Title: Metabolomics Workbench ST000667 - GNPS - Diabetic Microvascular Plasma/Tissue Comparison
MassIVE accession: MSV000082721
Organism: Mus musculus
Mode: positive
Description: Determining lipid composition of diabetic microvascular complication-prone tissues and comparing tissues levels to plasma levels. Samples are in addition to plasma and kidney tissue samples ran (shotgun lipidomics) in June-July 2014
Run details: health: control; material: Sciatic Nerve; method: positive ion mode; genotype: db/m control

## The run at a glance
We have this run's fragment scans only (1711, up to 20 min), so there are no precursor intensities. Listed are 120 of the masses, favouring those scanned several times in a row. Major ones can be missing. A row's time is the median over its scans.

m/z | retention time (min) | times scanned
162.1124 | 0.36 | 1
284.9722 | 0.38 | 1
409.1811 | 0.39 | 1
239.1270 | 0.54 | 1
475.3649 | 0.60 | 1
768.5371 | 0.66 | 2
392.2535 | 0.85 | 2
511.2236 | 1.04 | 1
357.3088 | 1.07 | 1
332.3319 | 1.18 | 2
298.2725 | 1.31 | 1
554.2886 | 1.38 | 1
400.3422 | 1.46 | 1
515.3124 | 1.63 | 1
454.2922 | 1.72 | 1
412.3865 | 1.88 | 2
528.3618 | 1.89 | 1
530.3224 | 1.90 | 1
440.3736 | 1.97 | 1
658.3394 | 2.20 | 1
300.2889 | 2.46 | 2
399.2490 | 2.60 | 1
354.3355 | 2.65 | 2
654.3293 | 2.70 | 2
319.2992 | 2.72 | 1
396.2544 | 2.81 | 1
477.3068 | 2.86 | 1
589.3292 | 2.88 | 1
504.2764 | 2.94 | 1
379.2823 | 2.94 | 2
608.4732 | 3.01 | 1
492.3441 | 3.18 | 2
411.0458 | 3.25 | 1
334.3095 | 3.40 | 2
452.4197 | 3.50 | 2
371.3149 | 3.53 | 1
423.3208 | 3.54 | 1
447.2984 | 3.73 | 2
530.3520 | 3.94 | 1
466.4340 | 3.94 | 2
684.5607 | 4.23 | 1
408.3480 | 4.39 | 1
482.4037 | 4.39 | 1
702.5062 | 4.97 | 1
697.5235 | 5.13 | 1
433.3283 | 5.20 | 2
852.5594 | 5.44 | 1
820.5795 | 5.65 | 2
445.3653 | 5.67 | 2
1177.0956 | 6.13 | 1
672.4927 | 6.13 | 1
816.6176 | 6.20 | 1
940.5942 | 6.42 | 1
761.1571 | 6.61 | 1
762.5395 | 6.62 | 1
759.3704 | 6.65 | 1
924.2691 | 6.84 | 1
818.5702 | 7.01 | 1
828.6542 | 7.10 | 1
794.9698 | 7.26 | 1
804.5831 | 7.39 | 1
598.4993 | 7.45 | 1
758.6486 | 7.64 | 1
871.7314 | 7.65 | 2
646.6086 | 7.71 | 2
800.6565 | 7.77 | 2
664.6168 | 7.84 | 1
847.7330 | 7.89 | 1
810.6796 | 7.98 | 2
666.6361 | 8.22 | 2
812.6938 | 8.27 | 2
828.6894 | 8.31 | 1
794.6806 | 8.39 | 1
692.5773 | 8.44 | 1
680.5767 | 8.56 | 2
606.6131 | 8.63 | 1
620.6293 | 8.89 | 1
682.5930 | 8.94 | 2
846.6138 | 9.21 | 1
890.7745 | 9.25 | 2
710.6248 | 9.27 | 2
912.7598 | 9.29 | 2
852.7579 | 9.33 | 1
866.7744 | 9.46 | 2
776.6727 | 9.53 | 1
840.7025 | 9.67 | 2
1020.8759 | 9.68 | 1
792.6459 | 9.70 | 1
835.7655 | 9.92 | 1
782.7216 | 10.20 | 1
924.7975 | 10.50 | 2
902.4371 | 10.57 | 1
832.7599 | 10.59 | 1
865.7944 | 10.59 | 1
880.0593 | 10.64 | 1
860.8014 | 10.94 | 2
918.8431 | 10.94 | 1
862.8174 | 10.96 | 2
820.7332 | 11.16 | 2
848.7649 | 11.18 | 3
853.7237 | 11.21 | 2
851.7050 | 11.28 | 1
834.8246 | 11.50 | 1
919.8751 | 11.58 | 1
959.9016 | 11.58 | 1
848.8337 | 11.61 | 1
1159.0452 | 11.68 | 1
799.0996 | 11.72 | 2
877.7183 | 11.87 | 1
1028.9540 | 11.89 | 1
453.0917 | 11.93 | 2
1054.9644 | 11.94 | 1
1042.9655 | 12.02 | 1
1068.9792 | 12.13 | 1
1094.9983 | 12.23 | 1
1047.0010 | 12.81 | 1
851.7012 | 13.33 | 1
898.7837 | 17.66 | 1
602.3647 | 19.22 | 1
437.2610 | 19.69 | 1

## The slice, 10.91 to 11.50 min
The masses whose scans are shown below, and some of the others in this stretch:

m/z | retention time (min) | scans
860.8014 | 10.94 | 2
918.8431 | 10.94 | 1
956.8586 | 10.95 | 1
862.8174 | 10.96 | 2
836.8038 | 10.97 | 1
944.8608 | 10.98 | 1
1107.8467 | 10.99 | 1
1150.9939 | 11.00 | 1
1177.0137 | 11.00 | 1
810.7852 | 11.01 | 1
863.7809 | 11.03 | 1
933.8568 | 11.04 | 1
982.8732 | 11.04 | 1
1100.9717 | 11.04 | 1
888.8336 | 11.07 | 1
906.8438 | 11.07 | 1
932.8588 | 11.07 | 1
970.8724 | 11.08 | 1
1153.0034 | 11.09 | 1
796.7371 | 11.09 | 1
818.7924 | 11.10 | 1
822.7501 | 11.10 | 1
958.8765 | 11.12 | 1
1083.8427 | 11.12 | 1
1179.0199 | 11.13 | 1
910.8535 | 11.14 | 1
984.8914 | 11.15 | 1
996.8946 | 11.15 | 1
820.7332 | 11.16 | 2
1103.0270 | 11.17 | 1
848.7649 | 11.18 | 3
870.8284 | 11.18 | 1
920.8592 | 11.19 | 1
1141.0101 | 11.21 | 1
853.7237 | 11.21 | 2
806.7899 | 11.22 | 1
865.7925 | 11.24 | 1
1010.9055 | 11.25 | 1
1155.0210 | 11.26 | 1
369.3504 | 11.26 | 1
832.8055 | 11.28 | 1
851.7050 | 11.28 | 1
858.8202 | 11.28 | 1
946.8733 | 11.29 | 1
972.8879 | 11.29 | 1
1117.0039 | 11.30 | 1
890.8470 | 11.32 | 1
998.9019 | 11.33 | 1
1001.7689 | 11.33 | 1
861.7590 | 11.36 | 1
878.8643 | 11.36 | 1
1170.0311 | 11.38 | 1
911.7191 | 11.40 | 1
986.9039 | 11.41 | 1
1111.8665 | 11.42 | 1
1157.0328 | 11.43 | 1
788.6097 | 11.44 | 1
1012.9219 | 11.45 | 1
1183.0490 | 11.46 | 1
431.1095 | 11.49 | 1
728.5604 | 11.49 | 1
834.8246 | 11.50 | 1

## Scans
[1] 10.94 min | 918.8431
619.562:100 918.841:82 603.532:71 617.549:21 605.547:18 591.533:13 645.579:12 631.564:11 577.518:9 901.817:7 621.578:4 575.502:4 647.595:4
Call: triacylglycerol; TG 55:2; C58H108O6; [M+NH4]+.
Fragment ions:
  575.502 = C37H67O4+
  577.518 = C37H69O4+
  591.533 = C38H71O4+
  603.532 = C39H71O4+
  605.547 = C39H73O4+
  617.549 = C40H73O4+
  631.564 = C41H75O4+
  645.579 = C42H77O4+
  918.841 = C58H112NO6+ precursor

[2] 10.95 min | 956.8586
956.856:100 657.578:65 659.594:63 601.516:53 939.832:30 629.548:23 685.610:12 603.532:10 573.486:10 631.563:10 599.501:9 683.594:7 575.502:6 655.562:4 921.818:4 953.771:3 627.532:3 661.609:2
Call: Formula only (level 4): ion C61H114NO6+; adduct uncertain.
Fragment ions:
  573.486 = C37H65O4+
  575.502 = C37H67O4+
  599.501 = C39H67O4+
  601.516 = C39H69O4+
  603.532 = C39H71O4+
  627.532 = C41H71O4+
  629.548 = C41H73O4+
  631.563 = C41H75O4+
  655.562 = C43H75O4+
  657.578 = C43H77O4+
  659.594 = C43H79O4+
  683.594 = C45H79O4+
  685.610 = C45H81O4+
  956.856 = C61H114NO6+ precursor

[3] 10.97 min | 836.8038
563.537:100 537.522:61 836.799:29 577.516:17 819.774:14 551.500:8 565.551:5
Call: Ion formula probably C53H106NO5+.
Fragment ions:
  537.522 = C35H69O3+
  563.537 = C37H71O3+
  836.799 = C53H106NO5+ precursor

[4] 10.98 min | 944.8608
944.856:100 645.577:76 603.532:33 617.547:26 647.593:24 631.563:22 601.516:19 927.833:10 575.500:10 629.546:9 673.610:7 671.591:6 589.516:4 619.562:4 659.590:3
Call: Lipid: TG 57:3 (C60H110O6, [M+NH4]+). Only the total of carbons and double bonds is known.
Fragment ions:
  601.516 = C39H69O4+
  603.532 = C39H71O4+
  617.547 = C40H73O4+
  631.563 = C41H75O4+
  673.610 = C44H81O4+
  927.833 = C60H111O6+ loss of NH3
  944.856 = C60H114NO6+ precursor

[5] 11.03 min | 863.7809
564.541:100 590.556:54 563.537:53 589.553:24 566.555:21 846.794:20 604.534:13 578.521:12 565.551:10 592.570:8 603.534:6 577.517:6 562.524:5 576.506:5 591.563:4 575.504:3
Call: Ion formula probably C53H103N2O6+. Another ion of the same compound would help confirm this. Confidence 0.65.
Fragment ions:
  562.524 = C36H68NO3+
  563.537 = C37H71O3+
  566.555 = C36H72NO3+
  590.556 = C38H72NO3+
  592.570 = C38H74NO3+
  604.534 = C38H70NO4+

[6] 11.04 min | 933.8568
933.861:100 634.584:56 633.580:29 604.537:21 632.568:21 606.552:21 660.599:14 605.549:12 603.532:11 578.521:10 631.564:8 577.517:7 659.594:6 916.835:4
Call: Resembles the [M+NH4]+ spectrum of TG 54:2 (m/z 904.8328); the precursor differs by +CH3N. 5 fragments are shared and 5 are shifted. Ion C58H113N2O6+, neutral C58H109NO6. The link is tentative.

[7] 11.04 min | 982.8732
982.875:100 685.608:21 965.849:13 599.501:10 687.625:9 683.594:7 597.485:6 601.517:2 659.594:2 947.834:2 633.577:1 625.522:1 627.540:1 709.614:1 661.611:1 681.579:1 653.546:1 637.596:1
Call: Level 3: TG 60:5 | C63H112O6 | [M+NH4]+. Sum composition; the individual chains are not resolved.
Fragment ions:
  597.485 = C39H65O4+
  599.501 = C39H67O4+
  601.517 = C39H69O4+
  625.522 = C41H69O4+
  627.540 = C41H71O4+
  659.594 = C43H79O4+
  661.611 = C43H81O4+
  683.594 = C45H79O4+
  687.625 = C45H83O4+
  709.614 = C47H81O4+
  965.849 = C63H113O6+ loss of NH3
  982.875 = C63H116NO6+ precursor

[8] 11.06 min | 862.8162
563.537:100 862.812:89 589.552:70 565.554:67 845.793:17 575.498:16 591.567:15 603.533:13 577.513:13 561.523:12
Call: [M+NH4]+ of C55H104O5. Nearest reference: TG O-52:2; the fit is partial. Only the total of carbons and double bonds is known.
Fragment ions:
  561.523 = C37H69O3+
  563.537 = C37H71O3+
  565.554 = C37H73O3+
  589.552 = C39H73O3+

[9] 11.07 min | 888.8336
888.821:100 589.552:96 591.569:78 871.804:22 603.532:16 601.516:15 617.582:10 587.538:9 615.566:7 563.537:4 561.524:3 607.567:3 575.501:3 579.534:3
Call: Ion formula C57H110NO5+; adduct and structure open. Confidence 0.99.
Fragment ions:
  587.538 = C39H71O3+
  589.552 = C39H73O3+
  591.569 = C39H75O3+
  603.532 = C39H71O4+

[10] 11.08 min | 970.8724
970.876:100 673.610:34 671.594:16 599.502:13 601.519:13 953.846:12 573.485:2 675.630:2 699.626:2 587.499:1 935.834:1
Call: Ion formula C62H116NO6+; adduct and structure open. Confidence 0.99.
Fragment ions:
  573.485 = C37H65O4+
  599.502 = C39H67O4+
  601.519 = C39H69O4+
  671.594 = C44H79O4+
  673.610 = C44H81O4+
  675.630 = C44H83O4+
  699.626 = C46H83O4+
  970.876 = C62H116NO6+ precursor

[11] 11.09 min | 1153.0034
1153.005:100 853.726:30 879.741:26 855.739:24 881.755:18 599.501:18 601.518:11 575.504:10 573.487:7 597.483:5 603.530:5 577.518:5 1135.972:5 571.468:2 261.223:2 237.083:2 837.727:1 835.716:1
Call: Ion C73H134NO8+, likely [M+NH4]+ of C73H130O8; structure open. Confidence 0.98.
Fragment ions:
  261.223 = C18H29O+
  835.716 = C55H95O5+
  853.726 = C55H97O6+
  855.739 = C55H99O6+
  879.741 = C57H99O6+
  881.755 = C57H101O6+
  1153.005 = C73H134NO8+ precursor

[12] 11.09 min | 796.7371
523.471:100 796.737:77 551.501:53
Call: Ion C49H98NO6+, likely [M+NH4]+ of C49H94O6; structure open. Confidence 0.97. Likely class: Glycerolipids.
Fragment ions:
  523.471 = C33H63O4+
  551.501 = C35H67O4+
  796.737 = C49H98NO6+ precursor

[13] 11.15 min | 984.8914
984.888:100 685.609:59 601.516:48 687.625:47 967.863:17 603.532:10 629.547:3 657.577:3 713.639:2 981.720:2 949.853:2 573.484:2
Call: [M+NH4]+ of TG 60:4, C63H114O6 (rule-based lipid annotation).
Fragment ions:
  601.516 = C39H69O4+
  603.532 = C39H71O4+
  629.547 = C41H73O4+
  685.609 = C45H81O4+
  687.625 = C45H83O4+
  967.863 = C63H115O6+ loss of NH3
  984.888 = C63H118NO6+ precursor

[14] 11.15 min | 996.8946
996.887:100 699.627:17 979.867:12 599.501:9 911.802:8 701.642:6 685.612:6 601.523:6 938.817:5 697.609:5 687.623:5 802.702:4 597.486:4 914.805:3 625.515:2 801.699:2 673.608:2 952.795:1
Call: Formula only (level 4): ion C64H118NO6+; adduct uncertain.
Fragment ions:
  597.486 = C39H65O4+
  599.501 = C39H67O4+
  601.523 = C39H69O4+
  685.612 = C45H81O4+
  697.609 = C46H81O4+
  699.627 = C46H83O4+
  701.642 = C46H85O4+
  801.699 = C51H93O6+
  802.702 = C51H94O6+•
  911.802 = C59H107O6+ loss of C5H11N
  914.805 = C62H106O4+•
  938.817 = C60H108NO6+ loss of C4H10
  979.867 = C64H115O6+ loss of NH3
  996.887 = C64H118NO6+ precursor

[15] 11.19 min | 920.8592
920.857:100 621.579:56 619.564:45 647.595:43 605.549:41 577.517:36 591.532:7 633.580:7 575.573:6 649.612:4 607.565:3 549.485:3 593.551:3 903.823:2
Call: triacylglycerol; TG 55:1; C58H110O6; [M+NH4]+.
Fragment ions:
  549.485 = C35H65O4+
  575.573 = C39H75O2+
  577.517 = C37H69O4+
  591.532 = C38H71O4+
  593.551 = C38H73O4+
  605.549 = C39H73O4+
  607.565 = C39H75O4+
  619.564 = C40H75O4+
  621.579 = C40H77O4+
  633.580 = C41H77O4+
  647.595 = C42H79O4+
  649.612 = C42H81O4+
  920.857 = C58H114NO6+ precursor

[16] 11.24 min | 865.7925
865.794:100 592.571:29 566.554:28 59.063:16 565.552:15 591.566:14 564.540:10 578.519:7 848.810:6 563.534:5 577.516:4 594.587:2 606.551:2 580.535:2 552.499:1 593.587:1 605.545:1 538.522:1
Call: Ion formula probably C53H105N2O6+. Another ion of the same compound would help confirm this. Confidence 0.74.
Fragment ions:
  552.499 = C34H66NO4+
  564.540 = C36H70NO3+
  566.554 = C36H72NO3+
  577.516 = C32H69N2O6+
  578.519 = C36H68NO4+
  580.535 = C36H70NO4+
  592.571 = C38H74NO3+
  593.587 = C39H77O3+
  594.587 = C38H76NO3+
  605.545 = C34H73N2O6+
  606.551 = C38H72NO4+
  865.794 = C53H105N2O6+ precursor

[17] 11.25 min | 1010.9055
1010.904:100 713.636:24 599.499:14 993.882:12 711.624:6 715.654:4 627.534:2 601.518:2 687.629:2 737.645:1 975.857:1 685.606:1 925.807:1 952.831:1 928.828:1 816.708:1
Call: Ion formula C65H120NO6+; adduct and structure open. Confidence 0.99.
Fragment ions:
  601.518 = C39H69O4+
  627.534 = C41H71O4+
  687.629 = C45H83O4+
  713.636 = C46H83NO4+•
  715.654 = C46H85NO4+•
  737.645 = C49H85O4+
  993.882 = C65H117O6+ loss of NH3
  1010.904 = C65H120NO6+ precursor

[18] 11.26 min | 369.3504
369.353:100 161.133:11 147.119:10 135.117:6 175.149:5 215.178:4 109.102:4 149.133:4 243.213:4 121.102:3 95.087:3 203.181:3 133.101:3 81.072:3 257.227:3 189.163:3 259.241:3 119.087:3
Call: Tentatively Cholesterol, CC(C)CCCC(C)C1CCC2C3CC=C4CC(O)CCC4(C)C3CCC12C or a related isomer (C27H46O, [M+H-H2O]+). Confidence 0.61.
Chance of each structure for C27H46O [M+H-H2O]+:
  Cholesterol, CC(C)CCCC(C)C1CCC2C3CC=C4CC(O)CCC4(C)C3CCC12C, p=0.45
  other, p=0.55
Fragment ions:
  95.087 = C7H11+
  109.102 = C8H13+
  121.102 = C9H13+
  133.101 = C10H13+
  135.117 = C10H15+
  149.133 = C11H17+
  161.133 = C12H17+
  175.149 = C13H19+
  189.163 = C14H21+
  203.181 = C15H23+
  215.178 = C16H23+
  257.227 = C19H29+
  259.241 = C19H31+
  369.353 = C27H45+ precursor

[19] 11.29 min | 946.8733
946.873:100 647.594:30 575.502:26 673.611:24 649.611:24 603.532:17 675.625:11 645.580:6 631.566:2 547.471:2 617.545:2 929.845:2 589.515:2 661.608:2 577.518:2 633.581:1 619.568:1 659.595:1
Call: [M+NH4]+ of TG 57:2, C60H112O6 (rule-based lipid annotation).
Fragment ions:
  547.471 = C35H63O4+
  575.502 = C37H67O4+
  577.518 = C37H69O4+
  603.532 = C39H71O4+
  631.566 = C41H75O4+
  645.580 = C42H77O4+
  647.594 = C42H79O4+
  649.611 = C42H81O4+
  673.611 = C44H81O4+
  675.625 = C44H83O4+
  946.873 = C60H116NO6+ precursor

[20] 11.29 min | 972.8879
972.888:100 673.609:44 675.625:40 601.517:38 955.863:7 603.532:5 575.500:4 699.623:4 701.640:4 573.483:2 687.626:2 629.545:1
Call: [M+NH4]+ of TG 59:3, C62H114O6 (rule-based lipid annotation). Sum composition; the individual chains are not resolved.
Fragment ions:
  575.500 = C37H67O4+
  601.517 = C39H69O4+
  603.532 = C39H71O4+
  675.625 = C44H83O4+
  972.888 = C62H118NO6+ precursor

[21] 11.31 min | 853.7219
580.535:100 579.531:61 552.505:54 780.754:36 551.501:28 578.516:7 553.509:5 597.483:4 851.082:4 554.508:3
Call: Ion formula C53H98NaO6+; adduct and structure open. Another ion of the same compound would help confirm this.

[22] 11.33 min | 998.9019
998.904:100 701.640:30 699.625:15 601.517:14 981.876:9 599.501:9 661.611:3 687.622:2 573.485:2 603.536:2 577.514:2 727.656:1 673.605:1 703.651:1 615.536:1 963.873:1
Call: The ion is best explained as C64H120NO6+.
Fragment ions:
  573.485 = C37H65O4+
  599.501 = C39H67O4+
  601.517 = C39H69O4+
  603.536 = C39H71O4+
  661.611 = C43H81O4+
  727.656 = C48H87O4+
  998.904 = C64H120NO6+ precursor

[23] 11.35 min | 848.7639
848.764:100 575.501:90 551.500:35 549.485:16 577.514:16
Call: [M+NH4]+ of TG 50:2, C53H98O6 (rule-based lipid annotation). Sum composition; the individual chains are not resolved.
Fragment ions:
  549.485 = C35H65O4+
  575.501 = C37H67O4+
  848.764 = C53H102NO6+ precursor

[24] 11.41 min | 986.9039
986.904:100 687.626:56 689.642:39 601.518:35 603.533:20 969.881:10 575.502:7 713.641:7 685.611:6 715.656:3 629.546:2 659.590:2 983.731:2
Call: Lipid: TG 60:3 (C63H116O6, [M+NH4]+).
Fragment ions:
  575.502 = C37H67O4+
  601.518 = C39H69O4+
  603.533 = C39H71O4+
  685.611 = C45H81O4+
  687.626 = C45H83O4+
  689.642 = C45H85O4+
  713.641 = C47H85O4+
  715.656 = C47H87O4+
  969.881 = C63H117O6+ loss of NH3
  986.904 = C63H120NO6+ precursor

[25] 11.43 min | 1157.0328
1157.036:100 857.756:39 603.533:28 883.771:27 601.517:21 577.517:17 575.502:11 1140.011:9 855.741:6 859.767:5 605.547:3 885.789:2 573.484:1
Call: Ion C73H138NO8+, likely [M+NH4]+ of C73H134O8; structure open. Confidence 0.97.
Chance of each structure for C73H134O8 [M+NH4]+:
  CCCCCC=CCC=CCCCCCCCC(=O)OC(COC(=O)CCCCCCCC=CCCCCCCCC)COC(=O)CCCCCC(CCCCCCCCCCC)OC(=O)CCCCCCCCCCCCCCC (in silico), p=0.06
  CCCCCC=CCC=CCCCCCCCC(=O)OC(COC(=O)CCCCCCCC=CCCCCCCCC)COC(=O)CCCCCCCC(CCCCCCCCC)OC(=O)CCCCCCCCCCCCCCC (in silico), p=0.05
  CCCCCC=CCC=CCCCCCCCC(=O)OC(COC(=O)CCCCCCCC=CCCCCCCCC)COC(=O)CCCC(CCCCCCCCCCCCC)OC(=O)CCCCCCCCCCCCCCC (in silico), p=0.03
  other, p=0.86
Fragment ions:
  855.741 = C55H99O6+
  857.756 = C55H101O6+
  859.767 = C54H101NO6+•
  883.771 = C57H103O6+
  885.789 = C57H105O6+
  1140.011 = C73H135O8+ loss of NH3
  1157.036 = C73H138NO8+ precursor

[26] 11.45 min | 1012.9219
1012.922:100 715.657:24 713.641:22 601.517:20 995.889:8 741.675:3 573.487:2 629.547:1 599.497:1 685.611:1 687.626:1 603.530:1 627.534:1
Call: Ion formula C65H122NO6+; adduct and structure open. Confidence 1.00.
Fragment ions:
  573.487 = C37H65O4+
  601.517 = C39H69O4+
  685.611 = C45H81O4+
  687.626 = C45H83O4+
  713.641 = C47H85O4+
  715.657 = C47H87O4+
  741.675 = C49H89O4+
  1012.922 = C65H122NO6+ precursor

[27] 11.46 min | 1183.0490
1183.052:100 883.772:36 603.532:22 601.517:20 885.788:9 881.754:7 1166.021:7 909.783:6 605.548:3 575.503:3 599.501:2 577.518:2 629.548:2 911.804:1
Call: Ion C75H140NO8+, likely [M+NH4]+ of C75H136O8; structure open. Confidence 0.94.
Fragment ions:
  881.754 = C56H99NO6+•
  883.772 = C57H103O6+
  885.788 = C57H105O6+
  909.783 = C58H103NO6+•
  1183.052 = C75H140NO8+ precursor

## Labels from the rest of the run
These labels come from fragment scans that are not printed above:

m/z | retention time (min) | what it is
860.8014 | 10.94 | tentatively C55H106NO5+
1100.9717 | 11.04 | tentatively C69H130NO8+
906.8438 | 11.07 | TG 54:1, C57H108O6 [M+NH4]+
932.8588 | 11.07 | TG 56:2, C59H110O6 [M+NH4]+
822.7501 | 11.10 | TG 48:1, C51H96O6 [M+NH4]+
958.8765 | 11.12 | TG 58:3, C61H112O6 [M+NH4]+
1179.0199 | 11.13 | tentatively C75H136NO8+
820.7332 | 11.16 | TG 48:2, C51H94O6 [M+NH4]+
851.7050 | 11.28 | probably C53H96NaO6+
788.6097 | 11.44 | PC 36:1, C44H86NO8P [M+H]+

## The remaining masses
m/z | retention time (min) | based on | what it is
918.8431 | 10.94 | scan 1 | TG 55:2, C58H108O6 [M+NH4]+
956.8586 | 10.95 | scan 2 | C61H114NO6+
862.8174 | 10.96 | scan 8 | tentatively TG O-52:2 or an isomer, C55H104O5 [M+NH4]+
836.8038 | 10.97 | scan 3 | tentatively C53H106NO5+
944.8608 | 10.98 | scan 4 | TG 57:3, C60H110O6 [M+NH4]+
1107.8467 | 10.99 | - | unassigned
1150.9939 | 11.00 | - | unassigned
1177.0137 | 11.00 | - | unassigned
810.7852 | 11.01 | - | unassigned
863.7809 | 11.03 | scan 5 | tentatively C53H103N2O6+
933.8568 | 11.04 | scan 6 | probably C58H109NO6 [M+NH4]+
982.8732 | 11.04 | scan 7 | TG 60:5, C63H112O6 [M+NH4]+
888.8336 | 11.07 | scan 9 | C57H110NO5+
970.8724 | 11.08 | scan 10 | C62H116NO6+
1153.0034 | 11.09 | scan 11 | probably C73H130O8 [M+NH4]+
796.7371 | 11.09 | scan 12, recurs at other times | probably C49H94O6 [M+NH4]+ (perhaps background, or a peak's tail)
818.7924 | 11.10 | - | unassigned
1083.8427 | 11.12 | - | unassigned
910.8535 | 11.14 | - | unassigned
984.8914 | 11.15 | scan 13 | TG 60:4, C63H114O6 [M+NH4]+
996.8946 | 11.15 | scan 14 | C64H118NO6+
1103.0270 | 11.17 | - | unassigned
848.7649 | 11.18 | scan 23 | TG 50:2, C53H98O6 [M+NH4]+
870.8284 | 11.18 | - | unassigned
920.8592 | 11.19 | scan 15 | TG 55:1, C58H110O6 [M+NH4]+
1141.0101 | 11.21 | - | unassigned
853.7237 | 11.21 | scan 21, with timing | probably [M+Na]+ of the molecule that gives 848.7649 (TG 50:2)
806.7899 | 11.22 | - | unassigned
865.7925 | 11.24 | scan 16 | tentatively C53H105N2O6+
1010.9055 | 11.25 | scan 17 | C65H120NO6+
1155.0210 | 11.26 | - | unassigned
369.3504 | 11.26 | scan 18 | tentatively Cholesterol or an isomer, C27H46O [M+H-H2O]+
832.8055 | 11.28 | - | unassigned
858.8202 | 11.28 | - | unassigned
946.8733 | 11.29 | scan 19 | TG 57:2, C60H112O6 [M+NH4]+
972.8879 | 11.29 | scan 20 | TG 59:3, C62H114O6 [M+NH4]+
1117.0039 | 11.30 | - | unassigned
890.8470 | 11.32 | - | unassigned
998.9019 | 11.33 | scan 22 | C64H120NO6+
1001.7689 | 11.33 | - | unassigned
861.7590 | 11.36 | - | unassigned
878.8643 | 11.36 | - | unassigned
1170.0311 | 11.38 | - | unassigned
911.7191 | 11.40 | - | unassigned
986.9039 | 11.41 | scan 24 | TG 60:3, C63H116O6 [M+NH4]+
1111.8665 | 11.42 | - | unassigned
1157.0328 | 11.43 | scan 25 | probably C73H134O8 [M+NH4]+
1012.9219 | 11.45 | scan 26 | C65H122NO6+
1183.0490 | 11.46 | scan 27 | probably C75H136O8 [M+NH4]+
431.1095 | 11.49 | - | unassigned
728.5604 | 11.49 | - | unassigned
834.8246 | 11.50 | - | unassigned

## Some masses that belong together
- At 11.18 min, 2 masses probably come from one molecule, TG 50:2 (C53H98O6): 848.7649 [M+NH4]+ and 853.7237 [M+Na]+.